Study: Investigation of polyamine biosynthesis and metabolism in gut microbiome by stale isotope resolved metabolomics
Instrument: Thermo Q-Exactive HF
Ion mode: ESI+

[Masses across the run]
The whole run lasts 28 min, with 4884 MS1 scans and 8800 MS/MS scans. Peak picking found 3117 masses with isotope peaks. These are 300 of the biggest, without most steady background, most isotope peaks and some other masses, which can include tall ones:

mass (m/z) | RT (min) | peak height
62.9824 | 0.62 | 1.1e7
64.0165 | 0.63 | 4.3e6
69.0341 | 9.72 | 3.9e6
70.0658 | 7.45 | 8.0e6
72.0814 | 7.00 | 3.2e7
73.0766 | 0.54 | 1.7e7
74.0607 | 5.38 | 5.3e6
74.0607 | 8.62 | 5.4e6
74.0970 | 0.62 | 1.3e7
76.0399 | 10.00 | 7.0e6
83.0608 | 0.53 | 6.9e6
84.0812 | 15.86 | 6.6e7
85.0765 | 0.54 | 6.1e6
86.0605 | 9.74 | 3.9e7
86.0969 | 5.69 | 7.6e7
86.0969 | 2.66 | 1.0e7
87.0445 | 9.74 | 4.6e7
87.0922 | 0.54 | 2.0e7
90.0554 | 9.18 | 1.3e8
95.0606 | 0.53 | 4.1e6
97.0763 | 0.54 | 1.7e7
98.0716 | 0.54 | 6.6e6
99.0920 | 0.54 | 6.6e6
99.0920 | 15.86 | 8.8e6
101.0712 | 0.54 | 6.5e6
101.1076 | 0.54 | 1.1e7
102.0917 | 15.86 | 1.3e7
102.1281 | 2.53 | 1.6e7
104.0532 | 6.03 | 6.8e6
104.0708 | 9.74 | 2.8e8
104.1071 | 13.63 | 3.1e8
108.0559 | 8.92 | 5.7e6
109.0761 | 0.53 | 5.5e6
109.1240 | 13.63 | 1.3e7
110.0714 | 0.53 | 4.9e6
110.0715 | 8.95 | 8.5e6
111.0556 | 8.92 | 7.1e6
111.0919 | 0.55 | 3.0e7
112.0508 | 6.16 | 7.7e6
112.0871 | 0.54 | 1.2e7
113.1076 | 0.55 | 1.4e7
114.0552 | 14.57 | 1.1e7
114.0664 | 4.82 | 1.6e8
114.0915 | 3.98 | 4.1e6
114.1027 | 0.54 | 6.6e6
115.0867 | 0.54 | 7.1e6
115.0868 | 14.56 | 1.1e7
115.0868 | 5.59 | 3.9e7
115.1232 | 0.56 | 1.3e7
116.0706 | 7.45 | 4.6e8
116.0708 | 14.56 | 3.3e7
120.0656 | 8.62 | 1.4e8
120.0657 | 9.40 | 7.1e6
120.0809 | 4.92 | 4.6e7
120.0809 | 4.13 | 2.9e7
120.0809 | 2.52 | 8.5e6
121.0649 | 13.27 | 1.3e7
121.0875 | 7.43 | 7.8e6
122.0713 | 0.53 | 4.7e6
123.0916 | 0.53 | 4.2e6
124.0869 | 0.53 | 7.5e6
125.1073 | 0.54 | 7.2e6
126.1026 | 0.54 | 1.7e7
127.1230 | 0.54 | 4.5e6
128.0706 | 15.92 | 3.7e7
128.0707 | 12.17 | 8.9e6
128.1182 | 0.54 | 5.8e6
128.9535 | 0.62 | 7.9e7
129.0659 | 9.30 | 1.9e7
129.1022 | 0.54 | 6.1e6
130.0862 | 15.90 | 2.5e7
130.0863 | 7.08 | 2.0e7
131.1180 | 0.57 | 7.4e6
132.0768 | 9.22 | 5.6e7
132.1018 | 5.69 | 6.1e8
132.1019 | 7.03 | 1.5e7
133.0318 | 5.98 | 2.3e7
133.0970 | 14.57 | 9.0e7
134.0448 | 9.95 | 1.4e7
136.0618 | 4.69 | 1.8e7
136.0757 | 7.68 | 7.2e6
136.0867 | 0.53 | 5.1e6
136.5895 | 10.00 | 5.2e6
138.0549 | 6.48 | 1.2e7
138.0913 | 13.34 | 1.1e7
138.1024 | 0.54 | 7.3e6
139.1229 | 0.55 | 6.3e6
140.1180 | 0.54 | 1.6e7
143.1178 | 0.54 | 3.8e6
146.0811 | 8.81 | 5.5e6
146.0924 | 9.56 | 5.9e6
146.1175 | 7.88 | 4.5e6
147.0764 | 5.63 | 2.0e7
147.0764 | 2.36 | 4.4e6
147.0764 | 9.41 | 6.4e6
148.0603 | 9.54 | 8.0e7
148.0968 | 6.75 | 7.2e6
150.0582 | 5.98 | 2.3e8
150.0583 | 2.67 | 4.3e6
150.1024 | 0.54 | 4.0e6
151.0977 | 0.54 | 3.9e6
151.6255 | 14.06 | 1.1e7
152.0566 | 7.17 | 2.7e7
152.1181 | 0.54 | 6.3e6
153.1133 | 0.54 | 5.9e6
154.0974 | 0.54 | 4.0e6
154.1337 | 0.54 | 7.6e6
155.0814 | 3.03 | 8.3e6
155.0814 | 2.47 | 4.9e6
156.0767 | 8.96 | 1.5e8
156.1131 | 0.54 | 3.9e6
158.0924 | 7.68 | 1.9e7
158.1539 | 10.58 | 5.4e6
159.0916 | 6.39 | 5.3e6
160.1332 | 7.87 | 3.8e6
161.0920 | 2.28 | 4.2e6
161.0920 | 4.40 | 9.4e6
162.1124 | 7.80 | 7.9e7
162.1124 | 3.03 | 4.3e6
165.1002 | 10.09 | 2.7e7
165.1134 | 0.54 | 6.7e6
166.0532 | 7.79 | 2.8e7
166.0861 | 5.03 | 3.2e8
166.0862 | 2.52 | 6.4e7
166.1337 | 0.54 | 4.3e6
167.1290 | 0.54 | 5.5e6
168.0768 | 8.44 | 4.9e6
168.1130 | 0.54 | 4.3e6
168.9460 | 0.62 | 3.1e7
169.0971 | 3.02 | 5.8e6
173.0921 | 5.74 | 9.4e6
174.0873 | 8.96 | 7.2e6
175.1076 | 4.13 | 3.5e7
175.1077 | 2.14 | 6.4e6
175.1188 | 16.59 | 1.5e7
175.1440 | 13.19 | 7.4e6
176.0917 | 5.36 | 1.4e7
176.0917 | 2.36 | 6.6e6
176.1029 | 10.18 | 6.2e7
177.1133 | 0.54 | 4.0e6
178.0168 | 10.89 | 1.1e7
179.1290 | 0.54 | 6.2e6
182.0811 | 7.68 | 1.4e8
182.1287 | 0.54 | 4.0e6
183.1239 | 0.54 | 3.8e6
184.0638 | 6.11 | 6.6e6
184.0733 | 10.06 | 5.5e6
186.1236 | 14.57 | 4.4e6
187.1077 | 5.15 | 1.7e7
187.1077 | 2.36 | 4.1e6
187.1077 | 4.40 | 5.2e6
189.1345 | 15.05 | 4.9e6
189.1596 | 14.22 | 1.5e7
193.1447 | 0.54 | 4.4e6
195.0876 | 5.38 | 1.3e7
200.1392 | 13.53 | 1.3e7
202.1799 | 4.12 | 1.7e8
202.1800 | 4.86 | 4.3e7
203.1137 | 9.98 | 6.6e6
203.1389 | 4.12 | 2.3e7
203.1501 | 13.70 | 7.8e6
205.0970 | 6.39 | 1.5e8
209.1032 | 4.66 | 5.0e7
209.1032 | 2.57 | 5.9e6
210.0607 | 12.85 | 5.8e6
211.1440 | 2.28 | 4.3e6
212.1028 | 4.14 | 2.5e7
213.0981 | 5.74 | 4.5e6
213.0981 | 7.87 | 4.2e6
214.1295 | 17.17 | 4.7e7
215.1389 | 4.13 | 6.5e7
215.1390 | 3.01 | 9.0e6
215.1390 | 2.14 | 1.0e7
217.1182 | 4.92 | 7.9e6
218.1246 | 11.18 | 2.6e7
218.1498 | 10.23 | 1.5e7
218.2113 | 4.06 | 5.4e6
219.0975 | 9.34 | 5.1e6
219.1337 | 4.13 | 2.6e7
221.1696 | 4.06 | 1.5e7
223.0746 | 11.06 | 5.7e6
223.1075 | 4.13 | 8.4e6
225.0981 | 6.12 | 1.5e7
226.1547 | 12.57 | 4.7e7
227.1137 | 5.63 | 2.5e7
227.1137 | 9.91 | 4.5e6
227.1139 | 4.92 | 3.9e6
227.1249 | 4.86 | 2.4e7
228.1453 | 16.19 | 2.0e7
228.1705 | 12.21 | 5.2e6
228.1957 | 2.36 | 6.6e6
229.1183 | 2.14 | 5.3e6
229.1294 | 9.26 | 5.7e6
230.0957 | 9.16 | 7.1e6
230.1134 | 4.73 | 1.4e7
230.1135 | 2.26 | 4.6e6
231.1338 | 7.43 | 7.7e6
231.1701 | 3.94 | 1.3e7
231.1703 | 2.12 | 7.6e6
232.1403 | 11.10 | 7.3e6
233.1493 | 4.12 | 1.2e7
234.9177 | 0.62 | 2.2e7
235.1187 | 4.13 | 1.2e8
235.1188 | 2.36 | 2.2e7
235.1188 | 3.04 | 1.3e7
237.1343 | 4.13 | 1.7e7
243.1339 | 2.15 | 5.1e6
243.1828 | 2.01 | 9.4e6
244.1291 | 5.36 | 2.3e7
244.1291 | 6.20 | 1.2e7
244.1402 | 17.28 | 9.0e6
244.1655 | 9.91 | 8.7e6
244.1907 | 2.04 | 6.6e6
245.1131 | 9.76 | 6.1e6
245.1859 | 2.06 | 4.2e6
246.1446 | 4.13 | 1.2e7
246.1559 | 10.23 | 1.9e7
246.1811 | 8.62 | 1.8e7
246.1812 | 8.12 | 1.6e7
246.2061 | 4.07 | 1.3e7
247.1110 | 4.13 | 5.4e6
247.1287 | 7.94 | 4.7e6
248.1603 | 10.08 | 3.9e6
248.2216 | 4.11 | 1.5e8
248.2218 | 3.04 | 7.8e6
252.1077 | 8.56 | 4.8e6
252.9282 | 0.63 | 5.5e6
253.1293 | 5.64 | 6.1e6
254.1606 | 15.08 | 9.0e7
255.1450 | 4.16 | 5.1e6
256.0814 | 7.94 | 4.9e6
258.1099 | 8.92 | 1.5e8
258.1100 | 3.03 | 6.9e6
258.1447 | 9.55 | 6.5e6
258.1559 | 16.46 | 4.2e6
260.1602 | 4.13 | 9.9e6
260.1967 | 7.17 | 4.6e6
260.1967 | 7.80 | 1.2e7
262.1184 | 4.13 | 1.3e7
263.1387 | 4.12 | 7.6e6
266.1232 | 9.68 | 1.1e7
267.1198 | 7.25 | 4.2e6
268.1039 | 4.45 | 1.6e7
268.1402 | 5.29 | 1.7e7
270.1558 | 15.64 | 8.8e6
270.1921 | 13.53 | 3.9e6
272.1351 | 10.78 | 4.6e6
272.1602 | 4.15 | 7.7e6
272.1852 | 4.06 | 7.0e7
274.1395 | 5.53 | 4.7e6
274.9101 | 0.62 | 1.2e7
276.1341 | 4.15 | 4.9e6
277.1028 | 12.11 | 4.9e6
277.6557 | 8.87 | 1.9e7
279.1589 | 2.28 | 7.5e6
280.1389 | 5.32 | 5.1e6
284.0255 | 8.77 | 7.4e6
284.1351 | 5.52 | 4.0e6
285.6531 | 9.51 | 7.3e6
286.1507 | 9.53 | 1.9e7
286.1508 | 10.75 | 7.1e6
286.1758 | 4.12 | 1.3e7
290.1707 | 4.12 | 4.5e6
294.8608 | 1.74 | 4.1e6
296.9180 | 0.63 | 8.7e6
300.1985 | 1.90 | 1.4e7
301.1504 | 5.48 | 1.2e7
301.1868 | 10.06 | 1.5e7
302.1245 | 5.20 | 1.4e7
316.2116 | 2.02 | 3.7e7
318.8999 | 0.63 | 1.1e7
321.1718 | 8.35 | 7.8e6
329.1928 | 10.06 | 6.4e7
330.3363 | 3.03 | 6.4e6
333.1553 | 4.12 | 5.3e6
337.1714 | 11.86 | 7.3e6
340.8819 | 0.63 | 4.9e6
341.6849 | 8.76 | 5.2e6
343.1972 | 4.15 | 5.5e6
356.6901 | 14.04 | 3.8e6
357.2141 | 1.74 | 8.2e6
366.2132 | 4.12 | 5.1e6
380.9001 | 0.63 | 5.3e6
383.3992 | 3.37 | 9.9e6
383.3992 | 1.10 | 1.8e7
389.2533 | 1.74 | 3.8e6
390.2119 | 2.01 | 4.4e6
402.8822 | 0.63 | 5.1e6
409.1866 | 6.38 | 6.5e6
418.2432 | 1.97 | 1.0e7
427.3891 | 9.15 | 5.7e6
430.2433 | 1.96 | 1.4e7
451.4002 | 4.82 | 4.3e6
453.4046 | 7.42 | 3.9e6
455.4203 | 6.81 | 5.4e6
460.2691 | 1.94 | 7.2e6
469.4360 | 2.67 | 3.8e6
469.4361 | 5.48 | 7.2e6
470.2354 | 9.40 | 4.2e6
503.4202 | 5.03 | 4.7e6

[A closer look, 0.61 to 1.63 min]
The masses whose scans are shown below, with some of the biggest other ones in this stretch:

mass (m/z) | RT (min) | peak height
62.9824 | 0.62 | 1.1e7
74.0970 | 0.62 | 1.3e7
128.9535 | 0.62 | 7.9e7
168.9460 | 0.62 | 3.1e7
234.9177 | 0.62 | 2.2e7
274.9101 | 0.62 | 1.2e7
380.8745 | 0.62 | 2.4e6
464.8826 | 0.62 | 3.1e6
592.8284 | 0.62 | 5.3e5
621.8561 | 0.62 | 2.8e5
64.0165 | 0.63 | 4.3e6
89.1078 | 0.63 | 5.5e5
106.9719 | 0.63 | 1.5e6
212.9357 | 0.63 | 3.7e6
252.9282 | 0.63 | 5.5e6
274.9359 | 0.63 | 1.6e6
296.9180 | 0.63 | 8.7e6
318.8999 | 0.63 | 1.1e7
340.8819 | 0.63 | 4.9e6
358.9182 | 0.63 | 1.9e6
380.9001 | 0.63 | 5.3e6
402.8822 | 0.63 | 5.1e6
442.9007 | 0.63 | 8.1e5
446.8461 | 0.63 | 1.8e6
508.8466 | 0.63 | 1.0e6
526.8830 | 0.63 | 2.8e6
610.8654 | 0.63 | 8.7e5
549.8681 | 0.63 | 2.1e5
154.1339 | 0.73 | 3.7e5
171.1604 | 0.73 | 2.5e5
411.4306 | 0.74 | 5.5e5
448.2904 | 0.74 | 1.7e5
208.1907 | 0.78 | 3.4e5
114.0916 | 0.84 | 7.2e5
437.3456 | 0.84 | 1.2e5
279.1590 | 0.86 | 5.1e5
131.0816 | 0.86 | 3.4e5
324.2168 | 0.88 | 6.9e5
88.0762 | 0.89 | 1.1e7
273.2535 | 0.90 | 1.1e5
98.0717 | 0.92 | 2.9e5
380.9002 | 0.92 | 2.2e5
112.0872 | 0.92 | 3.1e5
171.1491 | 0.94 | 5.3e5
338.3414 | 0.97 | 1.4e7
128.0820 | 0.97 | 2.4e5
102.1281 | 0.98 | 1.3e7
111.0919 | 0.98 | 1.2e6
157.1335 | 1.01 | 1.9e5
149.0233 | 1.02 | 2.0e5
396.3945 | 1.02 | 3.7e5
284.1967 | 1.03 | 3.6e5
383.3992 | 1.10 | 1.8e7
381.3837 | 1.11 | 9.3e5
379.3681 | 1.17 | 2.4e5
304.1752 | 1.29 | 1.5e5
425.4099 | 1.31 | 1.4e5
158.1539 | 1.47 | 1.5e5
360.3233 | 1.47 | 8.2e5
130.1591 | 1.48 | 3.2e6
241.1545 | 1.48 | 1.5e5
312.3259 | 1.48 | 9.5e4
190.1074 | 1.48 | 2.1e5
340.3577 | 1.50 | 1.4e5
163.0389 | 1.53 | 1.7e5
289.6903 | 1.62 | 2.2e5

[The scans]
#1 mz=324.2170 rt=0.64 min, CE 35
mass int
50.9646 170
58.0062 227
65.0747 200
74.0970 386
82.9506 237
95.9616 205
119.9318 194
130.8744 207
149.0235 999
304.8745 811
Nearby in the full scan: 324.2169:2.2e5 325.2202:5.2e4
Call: Tentative composition C18H30NO4+. Some main peaks are unassigned, so the spectrum may be mixed.

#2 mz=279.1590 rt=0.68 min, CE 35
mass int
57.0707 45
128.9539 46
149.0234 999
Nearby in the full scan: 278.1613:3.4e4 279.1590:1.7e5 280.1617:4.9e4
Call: [M+H]+ of C16H22O4; a weak lead is Dibutyl phthalate, CCCCOC(=O)c1ccccc1C(=O)OCCCC or something close to it. Confidence 0.53. Class: Benzene and substituted derivatives.
Peak assignments:
57.0707: C4H9+
149.0234: C8H5O3+

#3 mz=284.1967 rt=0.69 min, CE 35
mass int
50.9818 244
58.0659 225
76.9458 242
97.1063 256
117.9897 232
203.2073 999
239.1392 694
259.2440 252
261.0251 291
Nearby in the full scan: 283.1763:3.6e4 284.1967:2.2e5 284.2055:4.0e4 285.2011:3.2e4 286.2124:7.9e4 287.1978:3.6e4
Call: Tentative composition C14H26N3O3+. This scan alone may not settle the call. Some main peaks are unassigned, so the spectrum may be mixed.

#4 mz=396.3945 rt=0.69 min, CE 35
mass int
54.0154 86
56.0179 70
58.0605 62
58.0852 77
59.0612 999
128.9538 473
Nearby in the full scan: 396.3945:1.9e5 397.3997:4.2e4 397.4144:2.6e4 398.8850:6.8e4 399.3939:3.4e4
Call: Tentative composition C24H50N3O+. This ion alone may not settle the call. Confidence 0.70.
Peak assignments:
59.0612: C2H7N2+

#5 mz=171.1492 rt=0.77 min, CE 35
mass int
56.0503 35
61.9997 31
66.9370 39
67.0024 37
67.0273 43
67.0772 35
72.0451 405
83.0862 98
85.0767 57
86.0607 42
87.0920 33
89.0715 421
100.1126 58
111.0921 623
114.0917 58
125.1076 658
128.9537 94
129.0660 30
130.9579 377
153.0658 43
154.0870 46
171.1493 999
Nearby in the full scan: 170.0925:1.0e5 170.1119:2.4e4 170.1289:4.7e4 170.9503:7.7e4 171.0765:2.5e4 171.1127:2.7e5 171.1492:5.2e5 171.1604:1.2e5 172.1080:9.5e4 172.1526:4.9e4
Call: Composition C9H19N2O+; not identified further. Confidence 0.90.
Peak assignments:
56.0503: C3H6N+
72.0451: C3H6NO+ loss of C6H13N
83.0862: C6H11+ loss of C3H8N2O
85.0767: C4H9N2+ loss of C5H10O
86.0607: C4H8NO+ loss of C5H11N
87.0920: C4H11N2+ loss of C5H8O
89.0715: C3H9N2O+ loss of C6H10
100.1126: C6H14N+ loss of C3H5NO
111.0921: C6H11N2+ loss of C3H8O
114.0917: C6H12NO+ loss of C3H7N
125.1076: C7H13N2+ loss of C2H6O
171.1493: C9H19N2O+ precursor

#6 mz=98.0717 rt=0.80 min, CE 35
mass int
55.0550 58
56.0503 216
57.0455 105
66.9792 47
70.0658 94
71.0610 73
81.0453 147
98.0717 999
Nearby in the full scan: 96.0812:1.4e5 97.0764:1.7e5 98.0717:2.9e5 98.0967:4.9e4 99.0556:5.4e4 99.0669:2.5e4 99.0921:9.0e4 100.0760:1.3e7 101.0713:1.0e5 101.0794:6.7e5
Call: Composition C4H8N3+; not identified further. Confidence 1.00.
Peak assignments:
56.0503: C3H6N+ loss of CH2N2
57.0455: C2H5N2+ loss of C2H3N
71.0610: C3H7N2+ loss of HCN
81.0453: C4H5N2+ loss of NH3
98.0717: C4H8N3+ precursor

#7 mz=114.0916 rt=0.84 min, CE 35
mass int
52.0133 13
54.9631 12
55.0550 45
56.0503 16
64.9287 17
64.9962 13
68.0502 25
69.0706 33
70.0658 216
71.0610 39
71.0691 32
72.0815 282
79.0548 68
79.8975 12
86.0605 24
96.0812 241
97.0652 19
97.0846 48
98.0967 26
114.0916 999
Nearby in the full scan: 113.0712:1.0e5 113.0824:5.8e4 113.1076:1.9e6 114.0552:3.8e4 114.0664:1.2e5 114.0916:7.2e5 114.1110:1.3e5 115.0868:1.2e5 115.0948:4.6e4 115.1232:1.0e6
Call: Likely formula C6H11NO ([M+H]+, ion C6H12NO+). Confidence 0.73.
Peak assignments:
55.0550: C4H7+ loss of C2H5NO
56.0503: C3H6N+ loss of C3H6O
68.0502: C4H6N+ loss of C2H6O
69.0706: C5H9+ loss of CH3NO
70.0658: C4H8N+ loss of C2H4O
72.0815: C4H10N+ loss of C2H2O
79.0548: C6H7+ loss of H2O + NH3
86.0605: C4H8NO+ loss of C2H4
96.0812: C6H10N+ loss of H2O
97.0652: C6H9O+ loss of NH3
114.0916: C6H12NO+ precursor

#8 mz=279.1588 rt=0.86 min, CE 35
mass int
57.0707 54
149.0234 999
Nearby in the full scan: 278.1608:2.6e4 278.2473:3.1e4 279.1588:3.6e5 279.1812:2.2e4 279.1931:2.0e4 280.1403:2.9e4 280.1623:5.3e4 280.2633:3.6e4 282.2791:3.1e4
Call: Likely formula C16H22O4 ([M+H]+, ion C16H23O4+). Confidence 0.99. Class: Benzene and substituted derivatives.
Peak assignments:
57.0707: C4H9+
149.0234: C8H5O3+

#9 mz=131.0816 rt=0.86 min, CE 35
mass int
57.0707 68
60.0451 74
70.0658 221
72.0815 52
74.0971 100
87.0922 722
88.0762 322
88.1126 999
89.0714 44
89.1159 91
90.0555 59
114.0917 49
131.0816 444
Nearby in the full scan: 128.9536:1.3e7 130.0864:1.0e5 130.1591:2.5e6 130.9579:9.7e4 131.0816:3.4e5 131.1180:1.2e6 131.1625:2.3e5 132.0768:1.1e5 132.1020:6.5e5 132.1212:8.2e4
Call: Likely formula C5H10N2O2 ([M+H]+, ion C5H11N2O2+). Confidence 0.75. The spectrum may be mixed.
Peak assignments:
57.0707: C4H9+ loss of CH2N2O2
60.0451: C2H6NO+ loss of C3H5NO
70.0658: C4H8N+ loss of CH3NO2
72.0815: C4H10N+ loss of CHNO2
87.0922: C4H11N2+ loss of CO2
88.0762: C4H10NO+ loss of HNCO
89.0714: C3H9N2O+ loss of C2H2O
90.0555: C3H8NO2+ loss of C2H3N
131.0816: C5H11N2O2+ precursor
Structure candidates for C5H10N2O2 [M+H]+, most likely first:
0.16 4-(hydroxymethyl)-5-methylimidazolidin-2-one, CC1NC(=O)NC1CO
0.11 4-hydroxy-1-methyl-1,3-diazinan-2-one, CN1CCC(O)NC1=O
0.73 not listed

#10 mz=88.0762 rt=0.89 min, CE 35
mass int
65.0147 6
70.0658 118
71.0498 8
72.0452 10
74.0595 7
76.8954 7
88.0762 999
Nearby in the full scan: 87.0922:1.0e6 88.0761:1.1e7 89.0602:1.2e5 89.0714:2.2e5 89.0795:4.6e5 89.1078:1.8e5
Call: Losses from the precursor: H2O to 70.0658. By mass alone: 71.0498 C4H7O+, 70.0658 C4H8N+. Possible markers: 70.0658 (proline immonium).

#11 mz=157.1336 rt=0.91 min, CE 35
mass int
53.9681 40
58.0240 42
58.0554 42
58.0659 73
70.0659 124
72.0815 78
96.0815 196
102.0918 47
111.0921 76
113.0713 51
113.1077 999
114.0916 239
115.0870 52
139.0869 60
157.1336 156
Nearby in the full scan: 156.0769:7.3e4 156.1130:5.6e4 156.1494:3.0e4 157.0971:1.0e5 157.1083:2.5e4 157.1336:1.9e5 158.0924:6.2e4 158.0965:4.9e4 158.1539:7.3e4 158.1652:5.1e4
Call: Likely formula C8H16N2O ([M+H]+, ion C8H17N2O+). Confidence 0.84.
Peak assignments:
58.0659: C3H8N+ loss of C5H9NO
70.0659: C4H8N+ loss of C4H9NO
72.0815: C4H10N+ loss of C4H7NO
96.0815: C6H10N+ loss of C2H7NO
102.0918: C5H12NO+ loss of C3H5N
111.0921: C6H11N2+ loss of C2H6O
113.0713: C5H9N2O+ loss of C3H8
113.1077: C6H13N2+ loss of C2H4O
114.0916: C6H12NO+ loss of C2H5N
115.0870: C5H11N2O+ loss of C3H6
157.1336: C8H17N2O+ precursor

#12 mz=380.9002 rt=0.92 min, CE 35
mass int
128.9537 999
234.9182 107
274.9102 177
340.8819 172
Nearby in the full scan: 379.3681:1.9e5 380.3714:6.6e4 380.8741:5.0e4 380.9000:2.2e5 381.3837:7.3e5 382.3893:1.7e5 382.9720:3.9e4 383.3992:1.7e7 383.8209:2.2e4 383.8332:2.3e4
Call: Likely inorganic or metal-containing ion. Confidence 0.80. The spectrum may be mixed.

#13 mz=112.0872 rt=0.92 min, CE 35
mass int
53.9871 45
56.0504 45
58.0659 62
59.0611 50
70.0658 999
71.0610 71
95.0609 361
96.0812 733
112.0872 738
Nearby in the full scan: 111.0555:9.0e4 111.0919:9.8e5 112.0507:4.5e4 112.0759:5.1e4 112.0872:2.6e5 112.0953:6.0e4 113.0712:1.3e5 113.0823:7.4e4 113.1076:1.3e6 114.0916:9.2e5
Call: Likely formula C5H9N3 ([M+H]+, ion C5H10N3+). Confidence 0.87.
Peak assignments:
56.0504: C3H6N+ loss of C2H4N2
58.0659: C3H8N+ loss of C2H2N2
59.0611: C2H7N2+ loss of C3H3N
70.0658: C4H8N+ loss of CH2N2
71.0610: C3H7N2+ loss of C2H3N
95.0609: C5H7N2+ loss of NH3
112.0872: C5H10N3+ precursor

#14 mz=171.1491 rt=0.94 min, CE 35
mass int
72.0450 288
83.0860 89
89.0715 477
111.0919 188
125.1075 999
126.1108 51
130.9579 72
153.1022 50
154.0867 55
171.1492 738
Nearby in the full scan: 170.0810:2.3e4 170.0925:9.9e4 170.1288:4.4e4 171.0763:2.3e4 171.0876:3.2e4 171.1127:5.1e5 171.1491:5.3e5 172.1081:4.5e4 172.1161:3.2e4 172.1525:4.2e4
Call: Likely formula C9H18N2O ([M+H]+, ion C9H19N2O+). Confidence 0.80. The spectrum may be mixed.
Peak assignments:
72.0450: C3H6NO+ loss of C6H13N
83.0860: C6H11+ loss of C3H8N2O
89.0715: C3H9N2O+ loss of C6H10
111.0919: C6H11N2+ loss of C3H8O
125.1075: C7H13N2+ loss of C2H6O
171.1492: C9H19N2O+ precursor

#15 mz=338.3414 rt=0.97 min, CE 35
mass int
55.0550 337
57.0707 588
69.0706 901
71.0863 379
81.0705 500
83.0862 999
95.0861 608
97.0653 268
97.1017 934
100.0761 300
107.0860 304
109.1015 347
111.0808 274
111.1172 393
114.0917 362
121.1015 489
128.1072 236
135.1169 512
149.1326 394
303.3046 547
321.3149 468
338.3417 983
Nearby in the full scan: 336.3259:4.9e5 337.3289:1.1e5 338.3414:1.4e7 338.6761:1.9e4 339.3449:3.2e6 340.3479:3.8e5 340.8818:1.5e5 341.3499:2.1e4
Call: Composition C22H44NO+; not identified further. Confidence 1.00. Class: Fatty Acyls.
Peak assignments:
55.0550: C4H7+
57.0707: C4H9+
69.0706: C5H9+
71.0863: C5H11+
81.0705: C6H9+
83.0862: C6H11+
95.0861: C7H11+
97.0653: C6H9O+
97.1017: C7H13+
100.0761: C5H10NO+
107.0860: C8H11+
109.1015: C8H13+
111.0808: C7H11O+
111.1172: C8H15+
114.0917: C6H12NO+
121.1015: C9H13+
128.1072: C7H14NO+
135.1169: C10H15+
149.1326: C11H17+
303.3046: C22H39+ loss of H2O + NH3
338.3417: C22H44NO+ precursor

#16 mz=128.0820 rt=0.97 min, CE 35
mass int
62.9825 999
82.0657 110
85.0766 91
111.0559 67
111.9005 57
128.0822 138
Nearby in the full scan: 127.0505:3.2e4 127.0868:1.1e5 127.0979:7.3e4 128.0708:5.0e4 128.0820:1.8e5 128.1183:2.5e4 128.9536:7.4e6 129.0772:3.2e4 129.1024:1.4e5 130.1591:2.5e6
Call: Composition C5H10N3O+; not identified further. This scan alone may not settle the call. Some main peaks are unassigned, so the spectrum may be mixed.

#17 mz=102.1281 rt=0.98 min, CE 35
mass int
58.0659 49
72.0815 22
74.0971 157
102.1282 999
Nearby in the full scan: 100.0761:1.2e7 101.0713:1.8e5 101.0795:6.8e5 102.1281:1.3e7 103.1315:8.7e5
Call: Tentatively Triethylamine, CCN(CC)CC (C6H15N, [M+H]+). Confidence 0.55. Class: Organonitrogen compounds.
Peak assignments:
58.0659: C3H8N+ loss of C3H8
72.0815: C4H10N+ loss of C2H6
74.0971: C4H12N+ loss of C2H4
102.1282: C6H16N+ precursor
Structure candidates for C6H15N [M+H]+, most likely first:
0.55 Triethylamine, CCN(CC)CC
0.45 not listed

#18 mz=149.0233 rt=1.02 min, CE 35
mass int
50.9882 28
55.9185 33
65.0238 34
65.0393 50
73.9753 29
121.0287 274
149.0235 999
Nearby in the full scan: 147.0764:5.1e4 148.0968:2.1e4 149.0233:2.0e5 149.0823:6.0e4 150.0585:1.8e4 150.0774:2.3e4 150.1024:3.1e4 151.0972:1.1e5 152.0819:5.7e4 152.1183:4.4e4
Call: Composition C8H5O3+; not identified further. Possibly formed in the source. Confidence 0.99.
Peak assignments:
65.0393: C5H5+ loss of C3O3
121.0287: C7H5O2+ loss of CO
149.0235: C8H5O3+ precursor

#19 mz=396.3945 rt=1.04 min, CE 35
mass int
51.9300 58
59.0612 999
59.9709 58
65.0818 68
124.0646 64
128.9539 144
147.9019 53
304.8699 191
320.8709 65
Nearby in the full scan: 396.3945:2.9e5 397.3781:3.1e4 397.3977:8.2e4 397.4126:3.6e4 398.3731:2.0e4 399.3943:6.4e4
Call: Composition C24H50N3O+; not identified further. This ion alone may not settle the call. Confidence 0.92.
Peak assignments:
59.0612: C2H7N2+

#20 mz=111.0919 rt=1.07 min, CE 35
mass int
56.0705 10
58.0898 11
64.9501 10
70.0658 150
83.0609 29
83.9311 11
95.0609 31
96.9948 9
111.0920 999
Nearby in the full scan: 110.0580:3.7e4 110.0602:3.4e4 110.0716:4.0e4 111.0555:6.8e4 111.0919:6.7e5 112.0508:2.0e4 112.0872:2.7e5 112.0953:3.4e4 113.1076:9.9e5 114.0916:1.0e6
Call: Composition C6H11N2+; not identified further. Confidence 0.99.
Peak assignments:
70.0658: C4H8N+ loss of C2H3N
83.0609: C4H7N2+ loss of C2H4
95.0609: C5H7N2+ loss of CH4
111.0920: C6H11N2+ precursor

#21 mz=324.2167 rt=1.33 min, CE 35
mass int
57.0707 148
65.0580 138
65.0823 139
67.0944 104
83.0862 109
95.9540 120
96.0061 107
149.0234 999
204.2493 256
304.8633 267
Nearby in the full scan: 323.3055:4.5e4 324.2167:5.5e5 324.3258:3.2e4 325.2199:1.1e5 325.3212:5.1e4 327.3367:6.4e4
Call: Tentative composition C18H30NO4+. Confidence 0.88. Class: Benzene and substituted derivatives.
Peak assignments:
57.0707: C4H9+
83.0862: C6H11+
149.0234: C8H5O3+
Structure candidates for C18H26O4 [M+NH4]+, most likely first:
0.04 Monoisodecyl phthalate, CC(C)CCCCCCCOC(=O)c1ccccc1C(=O)O
0.03 4-decoxycarbonylbenzoic acid, CCCCCCCCCCOC(=O)c1ccc(C(=O)O)cc1 (in silico)
0.03 Decyl hydrogen phthalate, CCCCCCCCCCOC(=O)c1ccccc1C(=O)O
0.90 not listed

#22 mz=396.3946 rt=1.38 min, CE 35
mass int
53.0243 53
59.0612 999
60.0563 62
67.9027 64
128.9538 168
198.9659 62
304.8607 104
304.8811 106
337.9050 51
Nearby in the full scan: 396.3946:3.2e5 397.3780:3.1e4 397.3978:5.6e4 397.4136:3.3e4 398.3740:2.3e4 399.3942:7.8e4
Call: Tentative composition C24H50N3O+. This ion alone may not settle the call. Confidence 0.87.
Peak assignments:
59.0612: C2H7N2+

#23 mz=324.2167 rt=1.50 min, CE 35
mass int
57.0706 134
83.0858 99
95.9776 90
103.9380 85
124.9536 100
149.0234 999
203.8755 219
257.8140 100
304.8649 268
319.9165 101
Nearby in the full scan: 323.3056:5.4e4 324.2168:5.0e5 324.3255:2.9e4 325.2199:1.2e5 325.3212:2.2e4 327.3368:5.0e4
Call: Tentative composition C18H30NO4+. Confidence 0.89. Class: Benzene and substituted derivatives.
Peak assignments:
57.0706: C4H9+
83.0858: C6H11+
149.0234: C8H5O3+

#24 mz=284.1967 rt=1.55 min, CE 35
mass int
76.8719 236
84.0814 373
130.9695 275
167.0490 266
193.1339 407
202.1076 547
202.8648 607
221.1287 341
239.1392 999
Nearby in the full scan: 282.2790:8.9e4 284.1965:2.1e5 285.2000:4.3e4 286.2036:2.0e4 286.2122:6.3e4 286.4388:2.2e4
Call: Tentative composition C14H26N3O3+. Confidence 0.52.
Peak assignments:
84.0814: C5H10N+
193.1339: C11H17N2O+ loss of C3H9NO2
221.1287: C12H17N2O2+
239.1392: C12H19N2O3+ loss of C2H7N

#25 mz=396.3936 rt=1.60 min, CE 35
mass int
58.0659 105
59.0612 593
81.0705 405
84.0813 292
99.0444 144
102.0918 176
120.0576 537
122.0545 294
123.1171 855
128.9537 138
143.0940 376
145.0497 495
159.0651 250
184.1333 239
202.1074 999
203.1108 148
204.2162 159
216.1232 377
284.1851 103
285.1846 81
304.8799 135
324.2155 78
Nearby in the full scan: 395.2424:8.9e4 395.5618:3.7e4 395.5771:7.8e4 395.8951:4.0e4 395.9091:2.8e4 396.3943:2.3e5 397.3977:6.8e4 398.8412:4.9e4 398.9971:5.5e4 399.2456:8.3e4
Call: By mass alone: 145.0497 C6H9O4+, 123.1171 C9H15+, 102.0918 C5H12NO+, 99.0444 C5H7O2+, 84.0813 C5H10N+, 81.0705 C6H9+. Possible markers: 84.0813 (lysine or pipecolate immonium).

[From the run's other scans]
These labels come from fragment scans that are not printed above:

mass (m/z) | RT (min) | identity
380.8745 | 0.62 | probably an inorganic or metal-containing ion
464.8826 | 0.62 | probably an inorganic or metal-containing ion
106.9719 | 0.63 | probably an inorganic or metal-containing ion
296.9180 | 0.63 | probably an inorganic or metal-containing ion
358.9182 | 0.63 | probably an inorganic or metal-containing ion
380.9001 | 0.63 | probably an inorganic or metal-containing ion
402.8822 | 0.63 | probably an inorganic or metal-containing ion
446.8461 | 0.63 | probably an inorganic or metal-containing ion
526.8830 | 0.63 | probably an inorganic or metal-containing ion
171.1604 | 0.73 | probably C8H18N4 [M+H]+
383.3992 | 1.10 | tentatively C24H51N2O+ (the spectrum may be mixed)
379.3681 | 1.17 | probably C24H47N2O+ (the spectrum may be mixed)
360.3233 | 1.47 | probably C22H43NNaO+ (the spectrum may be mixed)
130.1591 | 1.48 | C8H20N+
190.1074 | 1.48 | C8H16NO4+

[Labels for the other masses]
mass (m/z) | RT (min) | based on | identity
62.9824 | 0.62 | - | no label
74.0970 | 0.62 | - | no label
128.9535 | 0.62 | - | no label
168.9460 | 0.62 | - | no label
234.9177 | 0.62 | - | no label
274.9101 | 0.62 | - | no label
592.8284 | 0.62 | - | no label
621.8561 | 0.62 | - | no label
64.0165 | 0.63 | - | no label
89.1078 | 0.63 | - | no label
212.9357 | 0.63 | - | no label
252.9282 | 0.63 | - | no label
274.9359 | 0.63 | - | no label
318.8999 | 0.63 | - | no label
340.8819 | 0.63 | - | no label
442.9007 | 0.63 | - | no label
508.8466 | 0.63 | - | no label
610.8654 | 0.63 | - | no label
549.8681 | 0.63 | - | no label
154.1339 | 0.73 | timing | probably [M+H-NH3]+ of the molecule that gives 171.1604 (C8H18N4)
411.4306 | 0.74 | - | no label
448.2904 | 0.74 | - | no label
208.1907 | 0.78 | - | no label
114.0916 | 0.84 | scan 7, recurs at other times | probably C6H11NO [M+H]+ (perhaps background, or a peak's tail)
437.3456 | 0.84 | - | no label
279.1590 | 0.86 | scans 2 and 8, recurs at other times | tentatively Dibutyl phthalate or an isomer, C16H22O4 [M+H]+, usually a lab contaminant (perhaps background, or a peak's tail)
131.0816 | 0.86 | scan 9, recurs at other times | probably C5H10N2O2 [M+H]+ (the spectrum may be mixed) (perhaps background, or a peak's tail)
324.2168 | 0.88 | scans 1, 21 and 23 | tentatively C18H30NO4+ (the spectrum may be mixed)
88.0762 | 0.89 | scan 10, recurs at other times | no label (perhaps background, or a peak's tail)
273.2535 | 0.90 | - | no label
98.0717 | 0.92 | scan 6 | C4H8N3+
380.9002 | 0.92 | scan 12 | probably an inorganic or metal-containing ion
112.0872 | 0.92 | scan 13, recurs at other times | probably C5H9N3 [M+H]+ (perhaps background, or a peak's tail)
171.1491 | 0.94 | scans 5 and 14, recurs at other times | probably C9H18N2O [M+H]+ (the spectrum may be mixed) (perhaps background, or a peak's tail)
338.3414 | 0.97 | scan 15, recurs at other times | C22H44NO+ (perhaps background, or a peak's tail)
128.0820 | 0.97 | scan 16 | probably C5H10N3O+ (the spectrum may be mixed)
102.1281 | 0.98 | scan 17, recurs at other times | tentatively Triethylamine, C6H15N [M+H]+, usually a lab contaminant (perhaps background, or a peak's tail)
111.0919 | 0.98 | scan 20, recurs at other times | C6H11N2+ (perhaps background, or a peak's tail)
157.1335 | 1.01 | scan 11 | probably C8H16N2O [M+H]+
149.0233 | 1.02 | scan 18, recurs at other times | C8H5O3+ (perhaps background, or a peak's tail)
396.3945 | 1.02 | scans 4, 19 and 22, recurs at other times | tentatively C24H50N3O+ (perhaps background, or a peak's tail)
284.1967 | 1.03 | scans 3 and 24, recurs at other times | tentatively C14H26N3O3+ (the spectrum may be mixed) (perhaps background, or a peak's tail)
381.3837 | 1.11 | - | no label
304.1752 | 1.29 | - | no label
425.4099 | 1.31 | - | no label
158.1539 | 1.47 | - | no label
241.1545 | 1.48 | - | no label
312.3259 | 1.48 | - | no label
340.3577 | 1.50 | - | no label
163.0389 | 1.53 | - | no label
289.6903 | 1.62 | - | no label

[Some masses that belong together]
- At 0.73 min, 2 masses probably come from one molecule, C8H18N4: 171.1604 [M+H]+ and 154.1339 [M+H-NH3]+.